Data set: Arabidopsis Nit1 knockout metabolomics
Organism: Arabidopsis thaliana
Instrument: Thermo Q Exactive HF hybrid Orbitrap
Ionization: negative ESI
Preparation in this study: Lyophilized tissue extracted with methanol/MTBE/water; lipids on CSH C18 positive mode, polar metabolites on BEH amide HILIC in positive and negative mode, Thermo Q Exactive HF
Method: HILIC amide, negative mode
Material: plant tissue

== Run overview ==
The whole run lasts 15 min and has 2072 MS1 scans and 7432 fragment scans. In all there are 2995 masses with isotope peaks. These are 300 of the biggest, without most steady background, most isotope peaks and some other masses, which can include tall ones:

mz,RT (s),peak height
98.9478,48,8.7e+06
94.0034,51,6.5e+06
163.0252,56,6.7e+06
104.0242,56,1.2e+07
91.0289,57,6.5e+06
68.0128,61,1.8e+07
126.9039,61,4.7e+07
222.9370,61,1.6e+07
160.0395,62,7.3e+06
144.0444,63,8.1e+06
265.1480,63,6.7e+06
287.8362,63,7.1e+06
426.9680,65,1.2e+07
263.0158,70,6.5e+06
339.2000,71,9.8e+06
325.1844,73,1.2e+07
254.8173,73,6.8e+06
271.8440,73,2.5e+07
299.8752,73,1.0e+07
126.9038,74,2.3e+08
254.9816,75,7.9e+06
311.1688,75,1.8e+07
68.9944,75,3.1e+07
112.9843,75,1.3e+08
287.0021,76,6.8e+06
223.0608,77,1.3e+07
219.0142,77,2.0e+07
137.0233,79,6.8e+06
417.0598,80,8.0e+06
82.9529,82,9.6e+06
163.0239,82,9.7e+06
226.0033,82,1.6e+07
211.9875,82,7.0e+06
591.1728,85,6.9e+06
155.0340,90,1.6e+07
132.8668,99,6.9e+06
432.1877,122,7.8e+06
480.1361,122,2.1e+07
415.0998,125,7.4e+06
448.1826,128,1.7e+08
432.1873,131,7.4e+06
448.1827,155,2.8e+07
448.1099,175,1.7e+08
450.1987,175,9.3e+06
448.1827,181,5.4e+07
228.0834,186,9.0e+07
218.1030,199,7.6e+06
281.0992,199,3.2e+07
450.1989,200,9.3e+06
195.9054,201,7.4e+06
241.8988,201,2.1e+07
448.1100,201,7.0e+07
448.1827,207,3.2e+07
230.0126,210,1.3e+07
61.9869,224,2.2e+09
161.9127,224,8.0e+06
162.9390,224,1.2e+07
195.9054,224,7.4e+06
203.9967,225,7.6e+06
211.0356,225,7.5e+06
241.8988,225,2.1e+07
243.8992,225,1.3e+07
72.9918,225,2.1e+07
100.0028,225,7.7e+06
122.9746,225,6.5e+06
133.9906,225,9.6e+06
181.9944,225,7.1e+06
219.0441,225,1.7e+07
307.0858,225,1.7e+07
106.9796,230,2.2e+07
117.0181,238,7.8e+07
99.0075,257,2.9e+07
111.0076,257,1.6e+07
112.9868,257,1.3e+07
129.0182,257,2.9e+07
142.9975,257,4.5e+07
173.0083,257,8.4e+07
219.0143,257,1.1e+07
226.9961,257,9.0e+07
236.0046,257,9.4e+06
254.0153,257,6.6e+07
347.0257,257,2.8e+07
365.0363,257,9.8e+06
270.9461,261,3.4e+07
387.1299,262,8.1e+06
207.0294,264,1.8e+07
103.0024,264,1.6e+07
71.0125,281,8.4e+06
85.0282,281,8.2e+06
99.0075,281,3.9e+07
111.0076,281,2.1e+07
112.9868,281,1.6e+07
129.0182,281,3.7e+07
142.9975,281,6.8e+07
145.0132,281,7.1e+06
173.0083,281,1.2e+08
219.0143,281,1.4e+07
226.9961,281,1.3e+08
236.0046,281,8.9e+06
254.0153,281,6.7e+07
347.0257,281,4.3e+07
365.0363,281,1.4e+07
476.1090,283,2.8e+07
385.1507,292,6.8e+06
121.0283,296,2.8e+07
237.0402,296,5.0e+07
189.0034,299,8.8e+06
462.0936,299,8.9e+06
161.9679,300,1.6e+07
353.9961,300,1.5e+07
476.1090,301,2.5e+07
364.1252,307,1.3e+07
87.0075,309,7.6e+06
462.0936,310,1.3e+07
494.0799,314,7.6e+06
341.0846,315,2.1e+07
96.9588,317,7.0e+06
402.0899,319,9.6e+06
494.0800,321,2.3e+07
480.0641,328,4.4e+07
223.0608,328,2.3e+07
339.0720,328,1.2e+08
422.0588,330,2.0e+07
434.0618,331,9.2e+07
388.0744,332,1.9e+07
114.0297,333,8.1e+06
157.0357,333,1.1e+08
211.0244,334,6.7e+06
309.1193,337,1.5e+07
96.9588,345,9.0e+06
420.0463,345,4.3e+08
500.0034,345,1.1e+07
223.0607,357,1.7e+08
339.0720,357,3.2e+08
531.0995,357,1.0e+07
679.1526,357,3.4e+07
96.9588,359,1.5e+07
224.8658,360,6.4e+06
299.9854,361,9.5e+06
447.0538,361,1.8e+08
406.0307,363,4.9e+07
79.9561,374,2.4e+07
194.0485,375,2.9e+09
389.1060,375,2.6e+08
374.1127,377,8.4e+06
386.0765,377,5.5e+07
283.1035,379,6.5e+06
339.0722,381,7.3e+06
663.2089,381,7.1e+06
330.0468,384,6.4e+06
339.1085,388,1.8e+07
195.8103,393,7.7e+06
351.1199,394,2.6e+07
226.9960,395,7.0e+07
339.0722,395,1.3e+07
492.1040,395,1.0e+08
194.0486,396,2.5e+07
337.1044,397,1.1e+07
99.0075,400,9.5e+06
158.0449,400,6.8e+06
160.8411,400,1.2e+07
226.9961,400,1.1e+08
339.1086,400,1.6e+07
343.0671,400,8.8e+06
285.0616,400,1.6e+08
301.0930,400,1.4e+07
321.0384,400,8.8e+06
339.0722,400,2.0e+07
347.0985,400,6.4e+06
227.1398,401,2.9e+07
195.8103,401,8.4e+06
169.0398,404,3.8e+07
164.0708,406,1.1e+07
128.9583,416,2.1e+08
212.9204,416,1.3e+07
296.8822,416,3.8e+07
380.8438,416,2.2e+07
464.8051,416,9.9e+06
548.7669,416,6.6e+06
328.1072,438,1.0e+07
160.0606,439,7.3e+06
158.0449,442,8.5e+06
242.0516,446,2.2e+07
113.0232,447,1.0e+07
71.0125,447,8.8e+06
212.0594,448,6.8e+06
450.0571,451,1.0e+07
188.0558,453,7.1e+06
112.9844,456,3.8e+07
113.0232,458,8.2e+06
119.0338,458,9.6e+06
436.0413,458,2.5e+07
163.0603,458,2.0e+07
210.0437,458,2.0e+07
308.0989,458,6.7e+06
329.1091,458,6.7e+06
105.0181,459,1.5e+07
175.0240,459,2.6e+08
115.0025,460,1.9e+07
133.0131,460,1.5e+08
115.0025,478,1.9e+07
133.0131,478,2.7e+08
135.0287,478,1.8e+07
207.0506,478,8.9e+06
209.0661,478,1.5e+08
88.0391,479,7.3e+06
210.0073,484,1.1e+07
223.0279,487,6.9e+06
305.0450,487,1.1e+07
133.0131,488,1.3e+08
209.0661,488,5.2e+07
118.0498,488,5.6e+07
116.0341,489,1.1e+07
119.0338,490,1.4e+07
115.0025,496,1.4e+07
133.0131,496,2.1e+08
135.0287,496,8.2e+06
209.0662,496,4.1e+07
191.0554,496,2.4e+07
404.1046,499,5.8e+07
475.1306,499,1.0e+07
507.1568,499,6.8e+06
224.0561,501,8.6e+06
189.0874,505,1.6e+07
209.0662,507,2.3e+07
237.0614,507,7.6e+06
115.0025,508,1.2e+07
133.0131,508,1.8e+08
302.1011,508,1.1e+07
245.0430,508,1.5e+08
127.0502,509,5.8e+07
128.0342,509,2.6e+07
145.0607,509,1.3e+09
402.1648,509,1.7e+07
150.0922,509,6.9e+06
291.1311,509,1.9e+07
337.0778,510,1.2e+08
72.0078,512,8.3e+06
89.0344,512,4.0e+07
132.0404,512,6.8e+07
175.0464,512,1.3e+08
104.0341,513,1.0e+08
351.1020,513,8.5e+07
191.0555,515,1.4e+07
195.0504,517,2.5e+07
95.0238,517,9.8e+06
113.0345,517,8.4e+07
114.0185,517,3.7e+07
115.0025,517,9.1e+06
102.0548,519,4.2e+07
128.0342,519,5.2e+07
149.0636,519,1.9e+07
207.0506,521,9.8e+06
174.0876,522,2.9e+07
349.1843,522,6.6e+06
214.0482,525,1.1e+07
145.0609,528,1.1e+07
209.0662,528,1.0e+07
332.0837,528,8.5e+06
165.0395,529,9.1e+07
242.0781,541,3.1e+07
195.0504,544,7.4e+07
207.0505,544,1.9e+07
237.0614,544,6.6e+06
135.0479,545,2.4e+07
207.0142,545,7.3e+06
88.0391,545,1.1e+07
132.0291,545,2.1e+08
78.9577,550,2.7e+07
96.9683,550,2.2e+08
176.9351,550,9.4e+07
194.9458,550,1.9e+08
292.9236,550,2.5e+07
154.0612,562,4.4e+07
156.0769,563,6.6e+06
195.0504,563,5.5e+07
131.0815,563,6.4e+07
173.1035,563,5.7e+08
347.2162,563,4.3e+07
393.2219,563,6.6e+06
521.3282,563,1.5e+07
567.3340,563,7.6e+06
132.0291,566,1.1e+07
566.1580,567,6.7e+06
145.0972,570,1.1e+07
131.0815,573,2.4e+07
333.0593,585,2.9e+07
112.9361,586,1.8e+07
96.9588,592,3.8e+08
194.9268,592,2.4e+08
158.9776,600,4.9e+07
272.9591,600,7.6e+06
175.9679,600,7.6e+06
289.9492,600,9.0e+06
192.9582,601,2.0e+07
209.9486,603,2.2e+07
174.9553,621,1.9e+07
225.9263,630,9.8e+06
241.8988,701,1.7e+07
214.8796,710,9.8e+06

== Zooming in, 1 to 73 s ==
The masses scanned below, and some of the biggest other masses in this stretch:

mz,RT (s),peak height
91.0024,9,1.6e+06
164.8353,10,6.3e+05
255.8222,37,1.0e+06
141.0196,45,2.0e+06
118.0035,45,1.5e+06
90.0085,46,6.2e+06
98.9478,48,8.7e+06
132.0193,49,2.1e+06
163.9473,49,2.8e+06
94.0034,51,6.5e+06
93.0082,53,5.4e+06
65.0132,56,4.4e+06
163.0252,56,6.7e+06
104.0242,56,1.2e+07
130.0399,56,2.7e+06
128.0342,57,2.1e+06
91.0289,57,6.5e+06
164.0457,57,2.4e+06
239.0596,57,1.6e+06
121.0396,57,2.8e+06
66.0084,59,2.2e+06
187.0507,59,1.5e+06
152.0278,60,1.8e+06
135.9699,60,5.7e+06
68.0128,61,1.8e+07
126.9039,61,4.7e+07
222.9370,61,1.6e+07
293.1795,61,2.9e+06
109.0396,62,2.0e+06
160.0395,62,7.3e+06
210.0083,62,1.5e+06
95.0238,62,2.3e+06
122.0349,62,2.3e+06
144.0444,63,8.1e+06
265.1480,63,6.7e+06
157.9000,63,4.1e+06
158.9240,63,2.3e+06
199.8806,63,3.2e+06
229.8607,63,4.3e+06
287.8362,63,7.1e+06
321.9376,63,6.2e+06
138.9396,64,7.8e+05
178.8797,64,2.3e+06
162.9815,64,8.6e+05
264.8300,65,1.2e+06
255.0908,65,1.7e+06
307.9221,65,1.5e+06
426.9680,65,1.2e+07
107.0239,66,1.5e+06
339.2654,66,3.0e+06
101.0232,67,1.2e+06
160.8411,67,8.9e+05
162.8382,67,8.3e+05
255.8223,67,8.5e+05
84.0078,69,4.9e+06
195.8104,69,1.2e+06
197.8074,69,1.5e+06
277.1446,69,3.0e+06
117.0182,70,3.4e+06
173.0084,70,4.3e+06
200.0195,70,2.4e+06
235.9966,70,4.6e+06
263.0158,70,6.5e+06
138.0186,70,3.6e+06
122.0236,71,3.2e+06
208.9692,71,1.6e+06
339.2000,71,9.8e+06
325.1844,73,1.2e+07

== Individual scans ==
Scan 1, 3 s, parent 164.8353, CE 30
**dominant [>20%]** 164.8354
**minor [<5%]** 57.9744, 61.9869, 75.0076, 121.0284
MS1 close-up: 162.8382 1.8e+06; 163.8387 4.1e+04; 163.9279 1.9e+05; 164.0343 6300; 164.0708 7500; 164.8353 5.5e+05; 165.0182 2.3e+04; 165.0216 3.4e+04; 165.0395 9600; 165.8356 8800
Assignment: Likely inorganic or metal-containing ion. A better scan would help confirm this. Estimated probability 0.77.

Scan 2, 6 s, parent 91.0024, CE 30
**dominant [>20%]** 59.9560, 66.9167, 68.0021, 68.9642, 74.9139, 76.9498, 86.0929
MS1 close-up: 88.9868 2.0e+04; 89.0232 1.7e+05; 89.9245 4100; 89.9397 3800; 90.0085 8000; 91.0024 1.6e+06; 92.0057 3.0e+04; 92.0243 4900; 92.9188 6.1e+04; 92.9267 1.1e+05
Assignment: Likely inorganic or metal-containing ion. Estimated probability 0.65.

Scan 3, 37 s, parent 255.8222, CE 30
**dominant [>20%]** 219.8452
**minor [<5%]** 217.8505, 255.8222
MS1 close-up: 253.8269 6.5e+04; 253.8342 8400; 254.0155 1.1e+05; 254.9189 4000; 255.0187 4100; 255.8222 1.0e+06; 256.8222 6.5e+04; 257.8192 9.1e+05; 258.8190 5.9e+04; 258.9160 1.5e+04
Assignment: Likely inorganic or metal-containing ion. A better scan would help confirm this. Estimated probability 0.78.

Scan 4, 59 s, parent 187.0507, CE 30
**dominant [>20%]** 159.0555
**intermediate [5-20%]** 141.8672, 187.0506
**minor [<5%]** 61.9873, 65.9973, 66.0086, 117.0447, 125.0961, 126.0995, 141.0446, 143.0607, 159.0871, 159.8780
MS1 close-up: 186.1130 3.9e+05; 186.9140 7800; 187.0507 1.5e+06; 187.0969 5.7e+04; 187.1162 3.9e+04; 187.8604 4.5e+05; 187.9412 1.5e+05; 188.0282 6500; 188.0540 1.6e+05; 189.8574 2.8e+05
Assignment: Tentative composition C10H7N2O2-. Estimated probability 0.73.
Peaks:
187.0506: C10H7N2O2- (precursor)
159.0555: C9H7N2O- (CO lost)

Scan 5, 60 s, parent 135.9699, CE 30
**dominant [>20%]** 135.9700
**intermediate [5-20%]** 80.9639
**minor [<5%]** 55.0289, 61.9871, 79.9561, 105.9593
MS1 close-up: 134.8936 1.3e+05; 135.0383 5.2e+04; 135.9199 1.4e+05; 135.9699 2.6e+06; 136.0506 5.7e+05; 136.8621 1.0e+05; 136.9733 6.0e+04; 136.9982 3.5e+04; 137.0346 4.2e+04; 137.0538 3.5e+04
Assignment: The ion is C2H2NO4S-. Estimated probability 0.99.
Peaks:
135.9700: C2H2NO4S- (precursor)
105.9593: CNO3S- (CH2O lost)
80.9639: HO3S- (C2HNO lost)

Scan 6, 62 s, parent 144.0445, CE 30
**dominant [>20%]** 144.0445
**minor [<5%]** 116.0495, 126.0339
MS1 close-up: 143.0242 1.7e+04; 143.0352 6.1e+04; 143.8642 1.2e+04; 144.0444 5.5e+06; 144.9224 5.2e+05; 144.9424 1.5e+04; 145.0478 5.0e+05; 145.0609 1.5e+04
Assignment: Likely formula C9H7NO ([M-H]-, ion C9H6NO-). Estimated probability 0.99.
Peaks:
144.0445: C9H6NO- (precursor)
116.0495: C8H6N- (CO lost)
Structure candidates for C9H7NO [M-H]-, most likely first:
Indole-3-carboxaldehyde, O=Cc1c[nH]c2ccccc12, p=0.32
other, p=0.68

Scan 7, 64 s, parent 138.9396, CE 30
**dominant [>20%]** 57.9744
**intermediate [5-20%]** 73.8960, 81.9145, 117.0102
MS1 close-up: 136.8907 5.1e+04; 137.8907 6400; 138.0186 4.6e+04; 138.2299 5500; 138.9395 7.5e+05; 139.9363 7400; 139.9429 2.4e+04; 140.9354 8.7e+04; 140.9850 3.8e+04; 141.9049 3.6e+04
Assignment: Likely inorganic or metal-containing ion. Estimated probability 0.65.

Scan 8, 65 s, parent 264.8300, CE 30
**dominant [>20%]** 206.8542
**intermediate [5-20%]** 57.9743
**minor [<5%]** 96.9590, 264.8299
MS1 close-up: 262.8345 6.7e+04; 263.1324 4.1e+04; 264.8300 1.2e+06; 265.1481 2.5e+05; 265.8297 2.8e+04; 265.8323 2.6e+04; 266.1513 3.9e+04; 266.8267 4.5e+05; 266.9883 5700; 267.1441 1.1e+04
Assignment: Likely inorganic or metal-containing ion. A better scan would help confirm this. Estimated probability 0.78.

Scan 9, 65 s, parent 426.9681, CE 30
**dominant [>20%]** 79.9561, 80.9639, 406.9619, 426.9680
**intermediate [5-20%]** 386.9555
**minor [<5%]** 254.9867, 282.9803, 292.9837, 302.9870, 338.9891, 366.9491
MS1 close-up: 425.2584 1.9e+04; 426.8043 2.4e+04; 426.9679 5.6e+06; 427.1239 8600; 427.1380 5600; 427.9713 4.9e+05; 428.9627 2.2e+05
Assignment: Likely inorganic or metal-containing ion. Estimated probability 0.80.

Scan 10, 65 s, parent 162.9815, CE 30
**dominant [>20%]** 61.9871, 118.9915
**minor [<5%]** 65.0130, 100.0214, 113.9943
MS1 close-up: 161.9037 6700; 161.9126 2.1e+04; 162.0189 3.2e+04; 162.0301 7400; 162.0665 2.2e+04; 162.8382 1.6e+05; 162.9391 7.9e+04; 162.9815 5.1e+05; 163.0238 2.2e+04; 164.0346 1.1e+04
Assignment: Tentative composition C3F5O2-. A better scan would help confirm this. Estimated probability 0.80.
Peaks:
118.9915: C2F5- (CO2 lost)

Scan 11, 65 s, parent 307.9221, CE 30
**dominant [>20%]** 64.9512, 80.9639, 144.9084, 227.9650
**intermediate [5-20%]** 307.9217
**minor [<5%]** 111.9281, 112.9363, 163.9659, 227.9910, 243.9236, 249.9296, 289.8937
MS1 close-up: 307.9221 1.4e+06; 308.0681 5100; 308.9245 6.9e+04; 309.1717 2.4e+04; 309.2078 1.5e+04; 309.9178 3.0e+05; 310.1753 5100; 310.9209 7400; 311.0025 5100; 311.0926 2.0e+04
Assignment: Likely inorganic or metal-containing ion. Estimated probability 0.80.

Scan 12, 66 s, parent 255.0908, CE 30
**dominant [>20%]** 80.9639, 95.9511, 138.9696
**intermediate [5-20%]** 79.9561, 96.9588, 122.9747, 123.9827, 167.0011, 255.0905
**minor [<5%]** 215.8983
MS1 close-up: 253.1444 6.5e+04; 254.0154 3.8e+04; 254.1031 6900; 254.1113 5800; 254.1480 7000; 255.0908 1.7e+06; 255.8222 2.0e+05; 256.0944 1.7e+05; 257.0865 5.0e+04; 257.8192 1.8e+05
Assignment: Ion C9H19O6S-; neutral C9H20O6S, RDBE 0; structure open.
Peaks:
255.0905: C9H19O6S- (precursor)
167.0011: C4H7O5S- (C5H12O lost)
138.9696: C2H3O5S-
122.9747: C2H3O4S-
96.9588: HO4S-
80.9639: HO3S-

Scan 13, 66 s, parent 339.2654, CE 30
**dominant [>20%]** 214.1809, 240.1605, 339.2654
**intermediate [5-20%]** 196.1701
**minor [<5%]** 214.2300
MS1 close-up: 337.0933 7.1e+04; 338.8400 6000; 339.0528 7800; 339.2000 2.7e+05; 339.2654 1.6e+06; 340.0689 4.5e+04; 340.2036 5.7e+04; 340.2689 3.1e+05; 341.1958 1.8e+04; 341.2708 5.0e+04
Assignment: [M-H]- of C19H36N2O3; probably CUDA (internal standard), O=C(O)CCCCCCCCCCCNC(=O)NC1CCCCC1 or a near isomer. Estimated probability 0.75.
Peaks:
339.2654: C19H35N2O3- (precursor)
214.1809: C12H24NO2-
196.1701: C12H22NO-

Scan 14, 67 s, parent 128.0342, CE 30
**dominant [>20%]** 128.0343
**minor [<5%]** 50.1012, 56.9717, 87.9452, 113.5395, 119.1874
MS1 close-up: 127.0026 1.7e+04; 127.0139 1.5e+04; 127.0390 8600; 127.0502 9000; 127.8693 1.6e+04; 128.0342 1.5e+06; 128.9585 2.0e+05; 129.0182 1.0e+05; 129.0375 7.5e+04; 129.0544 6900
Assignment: The ion is C5H6NO3-. A better scan would help confirm this.

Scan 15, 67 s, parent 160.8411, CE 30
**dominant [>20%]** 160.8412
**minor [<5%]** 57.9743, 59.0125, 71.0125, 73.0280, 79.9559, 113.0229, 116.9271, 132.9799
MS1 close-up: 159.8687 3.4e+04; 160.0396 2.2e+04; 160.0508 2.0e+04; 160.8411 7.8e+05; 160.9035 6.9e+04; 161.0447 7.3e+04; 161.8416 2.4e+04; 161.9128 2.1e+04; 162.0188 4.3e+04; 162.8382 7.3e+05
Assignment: Likely inorganic or metal-containing ion. A better scan would help confirm this. Estimated probability 0.77.

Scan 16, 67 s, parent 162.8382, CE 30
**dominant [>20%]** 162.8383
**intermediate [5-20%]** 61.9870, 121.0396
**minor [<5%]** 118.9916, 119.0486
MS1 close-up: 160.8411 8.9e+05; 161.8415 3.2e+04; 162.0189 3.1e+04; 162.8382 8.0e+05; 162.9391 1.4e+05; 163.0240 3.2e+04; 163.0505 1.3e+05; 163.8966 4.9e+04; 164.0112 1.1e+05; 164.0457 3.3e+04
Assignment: Likely inorganic or metal-containing ion. A better scan would help confirm this. Estimated probability 0.78.

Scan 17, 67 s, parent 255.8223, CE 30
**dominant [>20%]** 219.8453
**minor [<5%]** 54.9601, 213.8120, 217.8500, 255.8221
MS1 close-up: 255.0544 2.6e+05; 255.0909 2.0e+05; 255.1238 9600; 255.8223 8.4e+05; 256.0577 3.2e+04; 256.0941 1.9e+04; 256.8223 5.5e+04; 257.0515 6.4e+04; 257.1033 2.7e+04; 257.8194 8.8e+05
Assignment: Likely inorganic or metal-containing ion. A better scan would help confirm this. Estimated probability 0.78.

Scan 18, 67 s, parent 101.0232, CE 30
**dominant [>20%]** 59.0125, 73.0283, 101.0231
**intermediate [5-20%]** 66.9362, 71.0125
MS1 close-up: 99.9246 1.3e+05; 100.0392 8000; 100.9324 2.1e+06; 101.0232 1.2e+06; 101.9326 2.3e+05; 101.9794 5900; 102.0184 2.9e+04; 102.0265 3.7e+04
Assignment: The ion is C4H5O3-. Estimated probability 0.91.
Peaks:
101.0231: C4H5O3- (precursor)
73.0283: C3H5O2- (CO lost)
71.0125: C3H3O2- (CH2O lost)
59.0125: C2H3O2- (C2H2O lost)

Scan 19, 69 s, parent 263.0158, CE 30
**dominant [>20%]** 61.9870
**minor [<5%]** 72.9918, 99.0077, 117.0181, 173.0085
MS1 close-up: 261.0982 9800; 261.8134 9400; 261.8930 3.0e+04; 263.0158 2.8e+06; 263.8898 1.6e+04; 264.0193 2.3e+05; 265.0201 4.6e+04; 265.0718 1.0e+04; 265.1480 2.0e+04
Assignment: Likely inorganic or metal-containing ion. A better scan would help confirm this. Estimated probability 0.78.

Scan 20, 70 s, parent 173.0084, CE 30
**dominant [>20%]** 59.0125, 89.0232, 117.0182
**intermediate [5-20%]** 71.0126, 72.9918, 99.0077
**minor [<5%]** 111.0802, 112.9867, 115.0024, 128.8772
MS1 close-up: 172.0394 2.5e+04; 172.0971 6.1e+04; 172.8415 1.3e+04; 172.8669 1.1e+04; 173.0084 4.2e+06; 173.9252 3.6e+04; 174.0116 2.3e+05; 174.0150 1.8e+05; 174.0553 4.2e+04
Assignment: Tentative composition C6H5O6-. This ion alone may not settle the call. Estimated probability 0.80.
Peaks:
117.0182: C4H5O4- (C2O2 lost)
99.0077: C4H3O3- (C2H2O3 lost)
89.0232: C3H5O3- (C3O3 lost)
72.9918: C2HO3-
71.0126: C3H3O2-
59.0125: C2H3O2-

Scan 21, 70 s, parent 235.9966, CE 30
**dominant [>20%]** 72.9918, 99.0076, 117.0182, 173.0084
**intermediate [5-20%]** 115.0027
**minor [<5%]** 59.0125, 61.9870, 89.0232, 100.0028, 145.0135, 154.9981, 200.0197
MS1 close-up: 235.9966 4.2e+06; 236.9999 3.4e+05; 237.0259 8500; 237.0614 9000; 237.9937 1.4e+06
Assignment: Tentative composition C7H7ClNO6-. Estimated probability 0.66.
Peaks:
173.0084: C6H5O6- (CH2ClN lost)
117.0182: C4H5O4-
115.0027: C4H3O4-
100.0028: C3H2NO3-
99.0076: C4H3O3-
89.0232: C3H5O3-
72.9918: C2HO3-

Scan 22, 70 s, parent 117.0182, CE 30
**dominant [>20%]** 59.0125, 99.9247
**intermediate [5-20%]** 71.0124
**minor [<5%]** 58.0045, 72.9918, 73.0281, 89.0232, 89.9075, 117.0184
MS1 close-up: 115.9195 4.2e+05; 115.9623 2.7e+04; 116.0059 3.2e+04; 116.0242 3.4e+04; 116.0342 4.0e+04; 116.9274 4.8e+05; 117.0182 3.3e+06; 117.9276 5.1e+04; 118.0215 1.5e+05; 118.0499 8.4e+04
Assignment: Comes out with scan 21, whose fragments include this mass, so it may be a piece formed before the scan. Without that clue: The ion is C4H5O4-. Estimated probability 0.91.
Peaks:
117.0184: C4H5O4- (precursor)
72.9918: C2HO3- (C2H4O lost)
71.0124: C3H3O2- (CH2O2 lost)
59.0125: C2H3O2- (C2H2O2 lost)

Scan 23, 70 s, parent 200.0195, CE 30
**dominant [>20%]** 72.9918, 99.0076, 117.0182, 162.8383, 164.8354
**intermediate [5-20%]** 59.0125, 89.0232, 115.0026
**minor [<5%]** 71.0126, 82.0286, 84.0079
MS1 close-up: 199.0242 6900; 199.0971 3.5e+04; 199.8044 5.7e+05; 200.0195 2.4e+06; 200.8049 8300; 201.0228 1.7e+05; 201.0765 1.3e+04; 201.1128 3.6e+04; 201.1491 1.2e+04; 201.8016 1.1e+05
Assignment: Appears at about the same time as scan 21, and together they fit one molecule, C7H7NO6, as [M+Cl]- there and [M-H]- here. So this ion is probably C7H6NO6-.
Peaks:
117.0182: C4H5O4- (C3HNO2 lost)
115.0026: C4H3O4- (C3H3NO2 lost)
99.0076: C4H3O3-
72.9918: C2HO3-
71.0126: C3H3O2-
59.0125: C2H3O2-

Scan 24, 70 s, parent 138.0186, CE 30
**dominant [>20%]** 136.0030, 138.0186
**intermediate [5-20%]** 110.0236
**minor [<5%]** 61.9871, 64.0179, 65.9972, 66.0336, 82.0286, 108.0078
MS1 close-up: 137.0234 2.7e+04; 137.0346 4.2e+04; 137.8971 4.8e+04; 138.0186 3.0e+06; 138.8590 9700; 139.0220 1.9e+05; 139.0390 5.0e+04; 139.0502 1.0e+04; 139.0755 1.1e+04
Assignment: Likely formula C6H5NO3 ([M-H]-, ion C6H4NO3-).

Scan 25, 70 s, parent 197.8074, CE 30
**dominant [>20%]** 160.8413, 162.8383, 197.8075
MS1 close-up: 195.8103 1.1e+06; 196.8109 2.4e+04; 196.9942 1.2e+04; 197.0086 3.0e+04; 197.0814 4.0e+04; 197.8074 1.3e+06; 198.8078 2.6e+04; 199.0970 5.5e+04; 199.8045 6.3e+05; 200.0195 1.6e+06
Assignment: Likely inorganic or metal-containing ion. A better scan would help confirm this. Estimated probability 0.78.

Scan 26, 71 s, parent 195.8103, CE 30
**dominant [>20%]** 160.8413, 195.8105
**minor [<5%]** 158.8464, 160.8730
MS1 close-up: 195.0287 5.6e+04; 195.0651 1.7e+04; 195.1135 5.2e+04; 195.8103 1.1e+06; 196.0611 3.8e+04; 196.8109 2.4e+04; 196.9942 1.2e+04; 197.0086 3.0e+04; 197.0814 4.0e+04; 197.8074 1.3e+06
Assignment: Likely inorganic or metal-containing ion. A better scan would help confirm this. Estimated probability 0.78.

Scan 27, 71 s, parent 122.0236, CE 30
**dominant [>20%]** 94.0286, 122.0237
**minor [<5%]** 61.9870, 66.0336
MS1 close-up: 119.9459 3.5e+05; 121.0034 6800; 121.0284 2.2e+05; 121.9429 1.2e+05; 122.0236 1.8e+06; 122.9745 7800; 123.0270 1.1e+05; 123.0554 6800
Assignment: Likely formula C6H5NO2 ([M-H]-, ion C6H4NO2-). Estimated probability 0.88.
Peaks:
122.0237: C6H4NO2- (precursor)
94.0286: C5H4NO- (CO lost)
66.0336: C4H4N- (C2O2 lost)

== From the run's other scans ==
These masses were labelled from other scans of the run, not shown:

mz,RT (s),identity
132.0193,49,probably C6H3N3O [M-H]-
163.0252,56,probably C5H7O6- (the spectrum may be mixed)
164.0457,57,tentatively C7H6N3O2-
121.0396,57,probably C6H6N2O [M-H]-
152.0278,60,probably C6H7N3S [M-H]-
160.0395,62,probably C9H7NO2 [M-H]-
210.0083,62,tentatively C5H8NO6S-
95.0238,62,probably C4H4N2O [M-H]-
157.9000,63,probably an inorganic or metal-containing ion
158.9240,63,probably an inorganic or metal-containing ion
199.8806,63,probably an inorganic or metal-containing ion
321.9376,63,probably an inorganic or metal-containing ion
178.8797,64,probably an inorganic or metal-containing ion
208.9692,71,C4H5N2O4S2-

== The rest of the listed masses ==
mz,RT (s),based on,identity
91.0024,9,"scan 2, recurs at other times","probably an inorganic or metal-containing ion (perhaps background, or a peak's tail)"
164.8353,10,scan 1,probably an inorganic or metal-containing ion
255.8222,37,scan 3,probably an inorganic or metal-containing ion
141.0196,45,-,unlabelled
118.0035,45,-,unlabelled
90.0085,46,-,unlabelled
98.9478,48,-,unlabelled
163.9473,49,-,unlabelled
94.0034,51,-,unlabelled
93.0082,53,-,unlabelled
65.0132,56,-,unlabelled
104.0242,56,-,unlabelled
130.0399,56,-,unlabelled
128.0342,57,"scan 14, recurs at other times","probably C5H6NO3- (perhaps background, or a peak's tail)"
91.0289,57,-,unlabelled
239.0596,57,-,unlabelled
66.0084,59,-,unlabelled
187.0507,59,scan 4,tentatively C10H7N2O2-
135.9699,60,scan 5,C2H2NO4S-
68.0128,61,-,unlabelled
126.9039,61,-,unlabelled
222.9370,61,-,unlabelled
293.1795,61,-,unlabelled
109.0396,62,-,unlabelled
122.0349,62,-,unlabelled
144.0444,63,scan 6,probably C9H7NO [M-H]-
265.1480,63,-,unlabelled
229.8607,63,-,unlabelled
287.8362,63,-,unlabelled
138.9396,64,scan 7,probably an inorganic or metal-containing ion
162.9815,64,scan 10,tentatively C3F5O2-
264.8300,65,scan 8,probably an inorganic or metal-containing ion
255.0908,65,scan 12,C9H19O6S-
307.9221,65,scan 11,probably an inorganic or metal-containing ion
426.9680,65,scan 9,probably an inorganic or metal-containing ion
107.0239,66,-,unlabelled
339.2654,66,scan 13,"likely CUDA (internal standard) or an isomer, C19H36N2O3 [M-H]-, often an added standard"
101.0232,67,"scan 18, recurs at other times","C4H5O3- (perhaps background, or a peak's tail)"
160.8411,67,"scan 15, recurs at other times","probably an inorganic or metal-containing ion (perhaps background, or a peak's tail)"
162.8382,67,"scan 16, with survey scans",probably an isotope peak of 160.8411
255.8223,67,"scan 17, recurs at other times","probably an inorganic or metal-containing ion (perhaps background, or a peak's tail)"
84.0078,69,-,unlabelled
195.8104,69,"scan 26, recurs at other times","probably an inorganic or metal-containing ion (perhaps background, or a peak's tail)"
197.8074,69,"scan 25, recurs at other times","probably an inorganic or metal-containing ion (perhaps background, or a peak's tail)"
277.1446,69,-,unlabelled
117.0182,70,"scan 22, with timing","C4H5O4-, probably an in-source fragment of the molecule that gives 200.0195 (C7H7NO6)"
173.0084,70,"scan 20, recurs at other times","tentatively C6H5O6- (perhaps background, or a peak's tail)"
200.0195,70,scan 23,probably C7H7NO6 [M-H]-
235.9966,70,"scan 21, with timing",probably [M+Cl]- of the molecule that gives 200.0195 (C7H7NO6)
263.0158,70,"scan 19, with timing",probably [M+NO3]- of the molecule that gives 200.0195 (C7H7NO6)
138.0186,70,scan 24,probably C6H5NO3 [M-H]-
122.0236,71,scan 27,probably C6H5NO2 [M-H]-
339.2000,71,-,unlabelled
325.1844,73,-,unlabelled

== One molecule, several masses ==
- At 70 s, 4 masses probably come from one molecule, C7H7NO6: 200.0195 [M-H]-, 235.9966 [M+Cl]-, 263.0158 [M+NO3]- and 117.0182 fragment.